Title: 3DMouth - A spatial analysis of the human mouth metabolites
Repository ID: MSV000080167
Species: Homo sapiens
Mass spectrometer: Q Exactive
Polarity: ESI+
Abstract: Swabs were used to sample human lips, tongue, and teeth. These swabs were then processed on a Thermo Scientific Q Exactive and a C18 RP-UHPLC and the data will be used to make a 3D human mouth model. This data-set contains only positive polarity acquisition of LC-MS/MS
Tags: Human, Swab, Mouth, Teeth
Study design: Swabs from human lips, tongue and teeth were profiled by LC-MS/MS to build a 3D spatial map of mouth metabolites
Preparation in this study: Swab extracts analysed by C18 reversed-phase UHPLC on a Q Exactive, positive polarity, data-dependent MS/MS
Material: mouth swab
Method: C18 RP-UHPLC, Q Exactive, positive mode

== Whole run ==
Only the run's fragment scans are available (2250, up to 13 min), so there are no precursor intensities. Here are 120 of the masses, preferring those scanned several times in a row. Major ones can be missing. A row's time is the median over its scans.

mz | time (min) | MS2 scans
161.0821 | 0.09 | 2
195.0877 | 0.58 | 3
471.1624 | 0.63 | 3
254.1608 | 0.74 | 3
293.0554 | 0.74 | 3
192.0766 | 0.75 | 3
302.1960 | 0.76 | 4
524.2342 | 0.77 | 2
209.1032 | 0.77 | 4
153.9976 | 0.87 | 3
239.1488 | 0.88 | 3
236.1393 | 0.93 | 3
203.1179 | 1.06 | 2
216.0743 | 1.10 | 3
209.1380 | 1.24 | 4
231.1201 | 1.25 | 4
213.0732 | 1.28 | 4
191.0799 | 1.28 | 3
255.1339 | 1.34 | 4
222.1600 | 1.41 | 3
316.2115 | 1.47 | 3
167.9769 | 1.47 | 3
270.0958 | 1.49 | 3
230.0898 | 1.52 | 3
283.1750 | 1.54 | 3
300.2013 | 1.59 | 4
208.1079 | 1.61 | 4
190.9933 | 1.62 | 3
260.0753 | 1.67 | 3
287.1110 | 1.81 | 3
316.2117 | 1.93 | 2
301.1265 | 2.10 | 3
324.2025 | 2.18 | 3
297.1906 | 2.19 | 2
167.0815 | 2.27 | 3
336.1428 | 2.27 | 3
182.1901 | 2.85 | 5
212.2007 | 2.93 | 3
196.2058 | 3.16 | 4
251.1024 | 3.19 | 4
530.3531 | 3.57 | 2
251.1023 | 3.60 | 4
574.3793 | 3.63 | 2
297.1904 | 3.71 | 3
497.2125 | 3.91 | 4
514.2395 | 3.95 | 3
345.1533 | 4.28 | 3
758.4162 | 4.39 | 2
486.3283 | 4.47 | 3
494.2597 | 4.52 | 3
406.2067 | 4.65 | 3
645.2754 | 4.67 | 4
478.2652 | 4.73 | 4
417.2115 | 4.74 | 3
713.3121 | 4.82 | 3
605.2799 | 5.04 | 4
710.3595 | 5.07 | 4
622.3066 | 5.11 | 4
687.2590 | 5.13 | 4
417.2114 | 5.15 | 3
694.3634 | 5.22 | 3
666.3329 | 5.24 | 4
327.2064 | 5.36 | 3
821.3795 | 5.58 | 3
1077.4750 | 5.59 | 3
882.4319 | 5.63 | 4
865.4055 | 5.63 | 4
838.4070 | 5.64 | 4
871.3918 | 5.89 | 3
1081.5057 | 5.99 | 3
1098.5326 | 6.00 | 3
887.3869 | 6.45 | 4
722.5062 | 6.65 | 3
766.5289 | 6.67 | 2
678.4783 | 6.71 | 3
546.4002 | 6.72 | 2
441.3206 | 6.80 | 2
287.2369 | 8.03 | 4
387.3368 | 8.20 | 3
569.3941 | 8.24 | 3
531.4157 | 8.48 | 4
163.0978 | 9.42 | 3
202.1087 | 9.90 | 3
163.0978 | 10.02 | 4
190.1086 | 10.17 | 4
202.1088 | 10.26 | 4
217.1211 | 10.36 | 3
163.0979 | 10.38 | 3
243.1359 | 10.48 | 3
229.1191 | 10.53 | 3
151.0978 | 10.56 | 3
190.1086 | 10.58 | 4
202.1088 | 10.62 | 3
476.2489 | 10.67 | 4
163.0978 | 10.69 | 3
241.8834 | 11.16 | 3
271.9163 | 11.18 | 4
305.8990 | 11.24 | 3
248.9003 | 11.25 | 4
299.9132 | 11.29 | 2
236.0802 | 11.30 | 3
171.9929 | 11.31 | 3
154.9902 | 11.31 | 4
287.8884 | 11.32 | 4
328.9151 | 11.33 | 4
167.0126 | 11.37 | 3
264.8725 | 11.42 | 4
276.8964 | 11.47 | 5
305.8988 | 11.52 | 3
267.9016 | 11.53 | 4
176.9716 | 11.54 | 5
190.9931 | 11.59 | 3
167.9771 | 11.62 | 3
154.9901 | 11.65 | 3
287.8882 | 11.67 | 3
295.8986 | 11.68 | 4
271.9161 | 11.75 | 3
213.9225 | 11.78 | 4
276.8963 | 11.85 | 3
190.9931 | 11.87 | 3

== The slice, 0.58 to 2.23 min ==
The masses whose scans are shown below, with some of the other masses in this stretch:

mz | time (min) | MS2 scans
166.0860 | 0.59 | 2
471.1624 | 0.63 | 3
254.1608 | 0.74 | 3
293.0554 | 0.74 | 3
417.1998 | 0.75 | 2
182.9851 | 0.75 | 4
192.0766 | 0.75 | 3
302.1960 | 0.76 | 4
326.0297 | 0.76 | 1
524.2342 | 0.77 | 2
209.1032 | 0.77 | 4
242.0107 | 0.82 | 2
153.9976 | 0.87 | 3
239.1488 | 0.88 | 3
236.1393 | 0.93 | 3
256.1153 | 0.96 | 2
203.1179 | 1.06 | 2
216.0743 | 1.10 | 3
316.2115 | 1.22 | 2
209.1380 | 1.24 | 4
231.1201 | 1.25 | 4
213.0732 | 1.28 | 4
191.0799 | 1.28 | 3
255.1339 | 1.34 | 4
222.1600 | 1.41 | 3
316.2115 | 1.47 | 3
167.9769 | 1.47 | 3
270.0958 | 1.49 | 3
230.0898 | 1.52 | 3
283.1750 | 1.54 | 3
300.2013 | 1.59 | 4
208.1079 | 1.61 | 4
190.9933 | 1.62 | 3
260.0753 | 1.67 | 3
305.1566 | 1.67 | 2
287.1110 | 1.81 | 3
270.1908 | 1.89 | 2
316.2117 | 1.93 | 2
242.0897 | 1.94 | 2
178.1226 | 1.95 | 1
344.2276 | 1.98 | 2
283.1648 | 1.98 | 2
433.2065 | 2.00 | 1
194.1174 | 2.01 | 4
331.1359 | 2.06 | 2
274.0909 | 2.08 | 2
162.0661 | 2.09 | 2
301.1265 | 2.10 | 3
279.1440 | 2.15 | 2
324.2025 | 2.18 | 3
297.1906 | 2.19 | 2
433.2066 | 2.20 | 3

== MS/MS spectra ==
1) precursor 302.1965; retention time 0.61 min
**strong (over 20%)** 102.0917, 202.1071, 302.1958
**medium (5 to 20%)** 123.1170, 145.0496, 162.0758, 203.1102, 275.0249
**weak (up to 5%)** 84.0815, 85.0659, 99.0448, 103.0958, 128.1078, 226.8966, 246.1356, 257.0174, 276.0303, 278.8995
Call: Tentatively CC1(C)CC(O)CC(C)(C)N1CCOC(=O)CCC(=O)O (C15H27NO5, [M+H]+). Confidence 0.52.
Fragment ions:
  85.0659: C5H9O+
  102.0917: C5H12NO+
  123.1170: C9H15+
  145.0496: C6H9O4+
  162.0758: C6H12NO4+
  202.1071: C9H16NO4+
  302.1958: C15H28NO5+ (precursor)
Structure candidates for C15H27NO5 [M+H]+, most likely first:
  CC1(C)CC(O)CC(C)(C)N1CCOC(=O)CCC(=O)O, p=52%
  other, p=48%

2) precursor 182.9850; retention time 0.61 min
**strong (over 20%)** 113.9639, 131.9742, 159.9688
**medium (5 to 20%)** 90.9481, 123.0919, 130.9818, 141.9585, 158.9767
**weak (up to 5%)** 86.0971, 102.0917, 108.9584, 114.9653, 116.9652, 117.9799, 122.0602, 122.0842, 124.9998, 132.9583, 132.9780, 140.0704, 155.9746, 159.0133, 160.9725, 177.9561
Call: Likely inorganic or metal-containing ion. Confidence 0.80.

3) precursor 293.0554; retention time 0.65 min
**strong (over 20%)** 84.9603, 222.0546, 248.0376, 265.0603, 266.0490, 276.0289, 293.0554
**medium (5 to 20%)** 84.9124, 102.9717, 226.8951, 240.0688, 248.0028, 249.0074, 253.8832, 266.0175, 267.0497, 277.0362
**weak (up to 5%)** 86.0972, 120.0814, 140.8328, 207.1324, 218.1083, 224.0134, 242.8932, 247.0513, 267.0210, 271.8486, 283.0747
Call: Probably not a sample metabolite as such: iron adduct ion, FeC10H18N2O3Na+. Confidence 0.80.

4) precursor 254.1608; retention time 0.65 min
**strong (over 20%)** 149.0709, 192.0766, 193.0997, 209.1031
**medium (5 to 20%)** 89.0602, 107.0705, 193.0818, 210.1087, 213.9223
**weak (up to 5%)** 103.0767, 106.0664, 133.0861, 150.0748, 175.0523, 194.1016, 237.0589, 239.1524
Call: Losses from the precursor: C2H7N to 209.1031. Low-mass fragments fit 107.0705 C4H11O3+, 89.0602 C4H9O2+.

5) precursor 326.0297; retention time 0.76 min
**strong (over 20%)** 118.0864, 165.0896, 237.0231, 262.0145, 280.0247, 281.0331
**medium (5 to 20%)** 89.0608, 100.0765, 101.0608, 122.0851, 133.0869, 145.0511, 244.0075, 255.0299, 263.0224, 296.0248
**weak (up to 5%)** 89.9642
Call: Losses from the precursor: CH2O2 to 280.0247, CH2O2 + H2O to 262.0145. Low-mass fragments fit 118.0864 C5H12NO2+, 101.0608 C5H9O2+, 100.0765 C5H10NO+, 89.0608 C4H9O2+. Formula candidates: C8H12N3O9S+, score 0.29.

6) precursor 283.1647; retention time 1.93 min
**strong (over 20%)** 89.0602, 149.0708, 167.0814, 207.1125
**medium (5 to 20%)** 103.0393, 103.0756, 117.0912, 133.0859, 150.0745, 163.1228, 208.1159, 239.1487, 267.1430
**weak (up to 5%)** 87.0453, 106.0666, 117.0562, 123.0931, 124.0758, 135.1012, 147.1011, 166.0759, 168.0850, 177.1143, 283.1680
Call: Ion formula probably C14H23N2O4+. Confidence 0.53.
Fragment ions:
  103.0393: C4H7O3+
  103.0756: C5H11O2+
  117.0912: C6H13O2+
  124.0758: C7H10NO+
  135.1012: C6H15O3+
  147.1011: C7H15O3+
  149.0708: C8H9N2O+
  163.1228: C10H15N2+
  167.0814: C8H11N2O2+
  207.1125: C11H15N2O2+
  283.1680: C14H23N2O4+ (precursor)

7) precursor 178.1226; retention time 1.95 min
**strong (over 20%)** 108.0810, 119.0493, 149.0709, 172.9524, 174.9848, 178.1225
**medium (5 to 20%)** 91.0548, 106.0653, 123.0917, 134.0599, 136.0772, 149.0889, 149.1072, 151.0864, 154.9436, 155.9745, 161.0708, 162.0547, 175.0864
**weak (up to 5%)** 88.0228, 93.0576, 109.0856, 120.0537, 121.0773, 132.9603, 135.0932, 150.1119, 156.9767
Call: Likely formula C11H15NO ([M+H]+, ion C11H16NO+).

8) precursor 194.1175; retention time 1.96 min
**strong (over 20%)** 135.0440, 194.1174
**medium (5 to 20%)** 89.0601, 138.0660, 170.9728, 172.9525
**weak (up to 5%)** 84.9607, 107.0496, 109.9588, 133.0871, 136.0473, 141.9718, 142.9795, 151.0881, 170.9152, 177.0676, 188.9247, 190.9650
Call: The ion is C11H16NO2+. This scan alone may not settle the call. Confidence 0.97.
Fragment ions:
  107.0496: C7H7O+
  135.0440: C8H7O2+
  194.1174: C11H16NO2+ (precursor)

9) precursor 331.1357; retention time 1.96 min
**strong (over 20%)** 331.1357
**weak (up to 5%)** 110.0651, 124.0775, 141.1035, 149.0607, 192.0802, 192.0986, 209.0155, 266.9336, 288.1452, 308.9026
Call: The ion is C13H24NaO8+. This ion alone may not settle the call.

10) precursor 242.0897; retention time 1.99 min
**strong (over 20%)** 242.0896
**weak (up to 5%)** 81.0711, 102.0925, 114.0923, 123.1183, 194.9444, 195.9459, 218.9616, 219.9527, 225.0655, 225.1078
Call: The ion is C11H13N3NaO2+. This ion alone may not settle the call.

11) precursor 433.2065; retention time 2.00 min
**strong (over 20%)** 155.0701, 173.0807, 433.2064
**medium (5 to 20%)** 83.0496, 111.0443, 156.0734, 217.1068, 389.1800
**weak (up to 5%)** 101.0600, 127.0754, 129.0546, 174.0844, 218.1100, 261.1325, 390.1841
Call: Tentatively 1,4,7,14,17,20-hexaoxacyclohexacosane-8,13,21,26-tetrone, O=C1CCCCC(=O)OCCOCCOC(=O)CCCCC(=O)OCCOCCO1 (C20H32O10, [M+H]+). Confidence 0.67. Class: Carboxylic acids and derivatives.
Fragment ions:
  83.0496: C5H7O+
  111.0443: C6H7O2+
  127.0754: C7H11O2+
  129.0546: C6H9O3+
  173.0807: C8H13O4+
  217.1068: C10H17O5+
  389.1800: C18H29O9+
  433.2064: C20H33O10+ (precursor)
Structure candidates for C20H32O10 [M+H]+, most likely first:
  1,4,7,14,17,20-hexaoxacyclohexacosane-8,13,21,26-tetrone, O=C1CCCCC(=O)OCCOCCOC(=O)CCCCC(=O)OCCOCCO1, p=67%
  other, p=33%

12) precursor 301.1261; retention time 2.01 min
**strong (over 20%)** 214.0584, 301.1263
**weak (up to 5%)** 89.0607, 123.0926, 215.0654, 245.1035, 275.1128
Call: Likely formula C13H18N4O3 ([M+Na]+, ion C13H18N4NaO3+). This ion alone may not settle the call. Confidence 0.79.
Fragment ions:
  214.0584: C9H9N3NaO2+
  215.0654: C9H10N3NaO2+•
  245.1035: C12H13N4O2+
  301.1263: C13H18N4NaO3+ (precursor)

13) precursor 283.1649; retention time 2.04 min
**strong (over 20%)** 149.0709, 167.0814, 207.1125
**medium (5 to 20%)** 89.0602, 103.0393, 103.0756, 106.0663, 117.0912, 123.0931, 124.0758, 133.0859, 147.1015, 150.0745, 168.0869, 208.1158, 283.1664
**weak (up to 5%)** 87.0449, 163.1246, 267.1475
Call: Ion formula probably C14H23N2O4+. Confidence 0.53.
Fragment ions:
  103.0393: C4H7O3+
  103.0756: C5H11O2+
  106.0663: C7H8N+
  117.0912: C6H13O2+
  123.0931: C7H11N2+
  124.0758: C7H10NO+
  147.1015: C7H15O3+
  149.0709: C8H9N2O+
  167.0814: C8H11N2O2+
  207.1125: C11H15N2O2+
  283.1664: C14H23N2O4+ (precursor)

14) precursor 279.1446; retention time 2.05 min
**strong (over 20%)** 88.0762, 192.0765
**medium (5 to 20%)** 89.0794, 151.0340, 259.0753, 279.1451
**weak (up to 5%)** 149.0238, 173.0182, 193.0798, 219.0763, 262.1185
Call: Comes out with scan 12, and the two masses fit one molecule, C13H18N4O3, as [M+Na]+ there and [M+H]+ here. So this ion is probably C13H19N4O3+.
Fragment ions:
  88.0762: C4H10NO+
  192.0765: C9H10N3O2+
  279.1451: C13H19N4O3+ (precursor)

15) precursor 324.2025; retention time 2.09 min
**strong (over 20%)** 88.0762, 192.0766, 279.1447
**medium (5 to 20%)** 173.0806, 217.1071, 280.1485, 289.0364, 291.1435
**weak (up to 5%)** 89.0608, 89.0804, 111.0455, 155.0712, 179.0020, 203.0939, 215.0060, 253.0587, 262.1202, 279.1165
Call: The ion is C14H30NO7+. This scan alone may not settle the call. Confidence 0.95.
Fragment ions:
  173.0806: C8H13O4+
  279.1447: C12H23O7+

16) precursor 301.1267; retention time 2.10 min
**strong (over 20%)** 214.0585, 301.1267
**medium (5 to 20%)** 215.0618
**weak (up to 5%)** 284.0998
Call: The ion is C12H22NaO7+. This ion alone may not settle the call.

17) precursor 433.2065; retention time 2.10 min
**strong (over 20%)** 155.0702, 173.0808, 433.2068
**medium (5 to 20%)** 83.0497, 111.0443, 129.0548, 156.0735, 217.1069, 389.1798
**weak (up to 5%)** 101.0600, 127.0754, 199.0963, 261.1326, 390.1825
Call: Tentatively 1,4,7,14,17,20-hexaoxacyclohexacosane-8,13,21,26-tetrone, O=C1CCCCC(=O)OCCOCCOC(=O)CCCCC(=O)OCCOCCO1 (C20H32O10, [M+H]+). Confidence 0.67. Class: Carboxylic acids and derivatives.
Fragment ions:
  83.0497: C5H7O+
  111.0443: C6H7O2+
  129.0548: C6H9O3+
  173.0808: C8H13O4+
  217.1069: C10H17O5+
  389.1798: C18H29O9+
  433.2068: C20H33O10+ (precursor)
Structure candidates for C20H32O10 [M+H]+, most likely first:
  1,4,7,14,17,20-hexaoxacyclohexacosane-8,13,21,26-tetrone, O=C1CCCCC(=O)OCCOCCOC(=O)CCCCC(=O)OCCOCCO1, p=67%
  other, p=33%

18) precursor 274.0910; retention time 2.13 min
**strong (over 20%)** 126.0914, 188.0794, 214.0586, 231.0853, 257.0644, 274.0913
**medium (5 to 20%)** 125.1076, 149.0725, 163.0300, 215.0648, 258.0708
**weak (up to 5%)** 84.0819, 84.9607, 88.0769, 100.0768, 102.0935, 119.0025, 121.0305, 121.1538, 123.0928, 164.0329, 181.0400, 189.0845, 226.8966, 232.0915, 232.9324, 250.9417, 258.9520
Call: Ion formula probably C10H13N5NaO3+. Confidence 0.59.
Fragment ions:
  100.0768: C5H10NO+
  125.1076: C7H13N2+
  126.0914: C7H12NO+
  214.0586: C9H9N3NaO2+
  231.0853: C9H12N4NaO2+
  257.0644: C10H10N4NaO3+
  274.0913: C10H13N5NaO3+ (precursor)

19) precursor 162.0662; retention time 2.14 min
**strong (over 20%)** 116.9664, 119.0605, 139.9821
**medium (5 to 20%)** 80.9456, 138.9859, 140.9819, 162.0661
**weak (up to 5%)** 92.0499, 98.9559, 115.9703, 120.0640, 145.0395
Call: Likely formula C8H7N3O ([M+H]+, ion C8H8N3O+). Much of the strong signal is not assigned to this ion.

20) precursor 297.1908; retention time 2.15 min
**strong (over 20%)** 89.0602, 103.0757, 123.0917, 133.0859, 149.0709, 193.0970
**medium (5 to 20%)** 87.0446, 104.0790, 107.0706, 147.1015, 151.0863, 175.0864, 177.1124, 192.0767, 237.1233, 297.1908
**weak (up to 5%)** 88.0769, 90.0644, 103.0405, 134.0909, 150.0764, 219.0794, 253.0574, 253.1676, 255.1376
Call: [M+H]+ of C13H28O7; a weak lead is hexaethylene glycol monomethyl ether, COCCOCCOCCOCCOCCOCCO or something close to it. Confidence 0.52. Class: Organooxygen compounds.
Fragment ions:
  87.0446: C4H7O2+
  89.0602: C4H9O2+
  103.0757: C5H11O2+
  107.0706: C4H11O3+
  147.1015: C7H15O3+
  177.1124: C8H17O4+
  297.1908: C13H29O7+ (precursor)
Structure candidates for C13H28O7 [M+H]+, most likely first:
  hexaethylene glycol monomethyl ether, COCCOCCOCCOCCOCCOCCO, p=44%
  other, p=56%

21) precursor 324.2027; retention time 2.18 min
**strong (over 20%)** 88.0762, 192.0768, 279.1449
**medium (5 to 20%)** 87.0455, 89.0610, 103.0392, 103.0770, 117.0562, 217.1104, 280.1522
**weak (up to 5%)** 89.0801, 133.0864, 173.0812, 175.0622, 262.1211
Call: The ion is C14H30NO7+. This scan alone may not settle the call. Confidence 0.92.
Fragment ions:
  89.0610: C4H9O2+
  103.0392: C4H7O3+
  279.1449: C12H23O7+

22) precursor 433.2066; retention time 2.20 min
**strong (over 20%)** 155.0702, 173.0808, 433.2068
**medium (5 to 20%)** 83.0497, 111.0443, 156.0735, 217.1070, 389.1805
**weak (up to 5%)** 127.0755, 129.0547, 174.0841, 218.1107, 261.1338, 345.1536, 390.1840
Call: Tentatively 1,4,7,14,17,20-hexaoxacyclohexacosane-8,13,21,26-tetrone, O=C1CCCCC(=O)OCCOCCOC(=O)CCCCC(=O)OCCOCCO1 (C20H32O10, [M+H]+). Confidence 0.67. Class: Carboxylic acids and derivatives.
Fragment ions:
  83.0497: C5H7O+
  111.0443: C6H7O2+
  127.0755: C7H11O2+
  129.0547: C6H9O3+
  173.0808: C8H13O4+
  217.1070: C10H17O5+
  389.1805: C18H29O9+
  433.2068: C20H33O10+ (precursor)
Structure candidates for C20H32O10 [M+H]+, most likely first:
  1,4,7,14,17,20-hexaoxacyclohexacosane-8,13,21,26-tetrone, O=C1CCCCC(=O)OCCOCCOC(=O)CCCCC(=O)OCCOCCO1, p=67%
  other, p=33%

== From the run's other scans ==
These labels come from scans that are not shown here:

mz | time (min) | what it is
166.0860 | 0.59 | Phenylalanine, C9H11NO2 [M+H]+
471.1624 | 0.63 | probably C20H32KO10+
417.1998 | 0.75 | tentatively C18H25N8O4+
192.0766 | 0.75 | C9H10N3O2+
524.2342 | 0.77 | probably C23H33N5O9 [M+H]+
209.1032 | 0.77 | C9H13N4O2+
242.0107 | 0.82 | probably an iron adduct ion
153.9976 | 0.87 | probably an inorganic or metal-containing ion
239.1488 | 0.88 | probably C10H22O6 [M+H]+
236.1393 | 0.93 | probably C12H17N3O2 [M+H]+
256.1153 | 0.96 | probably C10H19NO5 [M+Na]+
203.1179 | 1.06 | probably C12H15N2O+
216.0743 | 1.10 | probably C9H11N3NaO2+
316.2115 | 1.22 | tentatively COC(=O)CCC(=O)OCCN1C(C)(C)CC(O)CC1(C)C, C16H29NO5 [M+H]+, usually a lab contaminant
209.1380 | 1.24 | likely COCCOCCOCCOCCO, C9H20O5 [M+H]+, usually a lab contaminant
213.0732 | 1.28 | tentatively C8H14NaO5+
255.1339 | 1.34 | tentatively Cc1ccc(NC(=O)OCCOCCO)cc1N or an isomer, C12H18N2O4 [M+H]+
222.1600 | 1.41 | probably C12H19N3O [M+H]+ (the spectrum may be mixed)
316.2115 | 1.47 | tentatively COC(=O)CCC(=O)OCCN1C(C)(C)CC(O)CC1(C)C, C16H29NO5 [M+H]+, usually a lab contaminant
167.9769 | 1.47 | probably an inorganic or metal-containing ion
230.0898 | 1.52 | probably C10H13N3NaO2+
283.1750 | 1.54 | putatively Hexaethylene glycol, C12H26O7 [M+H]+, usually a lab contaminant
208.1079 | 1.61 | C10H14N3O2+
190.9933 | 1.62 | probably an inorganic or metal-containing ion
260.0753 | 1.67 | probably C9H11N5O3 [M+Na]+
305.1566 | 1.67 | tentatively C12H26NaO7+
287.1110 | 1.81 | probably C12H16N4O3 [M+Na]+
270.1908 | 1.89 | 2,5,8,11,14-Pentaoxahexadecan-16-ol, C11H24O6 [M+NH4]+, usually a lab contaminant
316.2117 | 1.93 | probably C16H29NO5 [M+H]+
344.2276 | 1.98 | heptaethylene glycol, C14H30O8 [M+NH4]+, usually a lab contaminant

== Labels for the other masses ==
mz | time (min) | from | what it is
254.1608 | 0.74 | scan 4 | unknown
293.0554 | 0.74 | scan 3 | probably an iron adduct ion
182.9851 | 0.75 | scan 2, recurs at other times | probably an inorganic or metal-containing ion (perhaps background, or a peak's tail)
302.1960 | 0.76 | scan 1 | tentatively CC1(C)CC(O)CC(C)(C)N1CCOC(=O)CCC(=O)O, C15H27NO5 [M+H]+, usually a lab contaminant
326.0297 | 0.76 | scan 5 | unknown
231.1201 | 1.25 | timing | probably [M+Na]+ of the molecule that gives 209.1380 (likely COCCOCCOCCOCCO), usually a lab contaminant
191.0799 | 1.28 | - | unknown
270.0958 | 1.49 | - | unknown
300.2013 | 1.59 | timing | probably [M+NH4]+ of the molecule that gives 283.1750 (putatively Hexaethylene glycol), usually a lab contaminant
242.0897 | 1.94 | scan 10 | probably C11H13N3NaO2+
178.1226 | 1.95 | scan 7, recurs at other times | probably C11H15NO [M+H]+ (perhaps background, or a peak's tail)
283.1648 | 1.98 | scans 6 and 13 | tentatively C14H23N2O4+
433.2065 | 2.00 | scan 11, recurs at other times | tentatively 1,4,7,14,17,20-hexaoxacyclohexacosane-8,13,21,26-tetrone, C20H32O10 [M+H]+, usually a lab contaminant (perhaps background, or a peak's tail)
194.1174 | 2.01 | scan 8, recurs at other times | probably C11H16NO2+ (perhaps background, or a peak's tail)
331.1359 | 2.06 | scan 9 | probably C13H24NaO8+
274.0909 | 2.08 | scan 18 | tentatively C10H13N5NaO3+
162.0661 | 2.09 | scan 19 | probably C8H7N3O [M+H]+ (the spectrum may be mixed)
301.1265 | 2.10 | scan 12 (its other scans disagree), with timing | probably [M+Na]+ of the molecule that gives 279.1440 (C13H18N4O3)
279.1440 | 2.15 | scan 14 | probably C13H18N4O3 [M+H]+
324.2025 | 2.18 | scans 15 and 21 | probably C14H30NO7+
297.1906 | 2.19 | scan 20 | tentatively hexaethylene glycol monomethyl ether or an isomer, C13H28O7 [M+H]+, usually a lab contaminant
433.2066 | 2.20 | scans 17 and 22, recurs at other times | tentatively 1,4,7,14,17,20-hexaoxacyclohexacosane-8,13,21,26-tetrone, C20H32O10 [M+H]+, usually a lab contaminant (perhaps background, or a peak's tail)

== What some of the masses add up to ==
- At 1.24 min, 2 masses probably come from one molecule, likely COCCOCCOCCOCCO (C9H20O5), usually a lab contaminant: 209.1380 [M+H]+ and 231.1201 [M+Na]+.
- At 1.54 min, 2 masses probably come from one molecule, putatively Hexaethylene glycol (C12H26O7), usually a lab contaminant: 283.1750 [M+H]+ and 300.2013 [M+NH4]+.
- At 2.15 min, 2 masses probably come from one molecule, C13H18N4O3: 279.1440 [M+H]+ and 301.1265 [M+Na]+.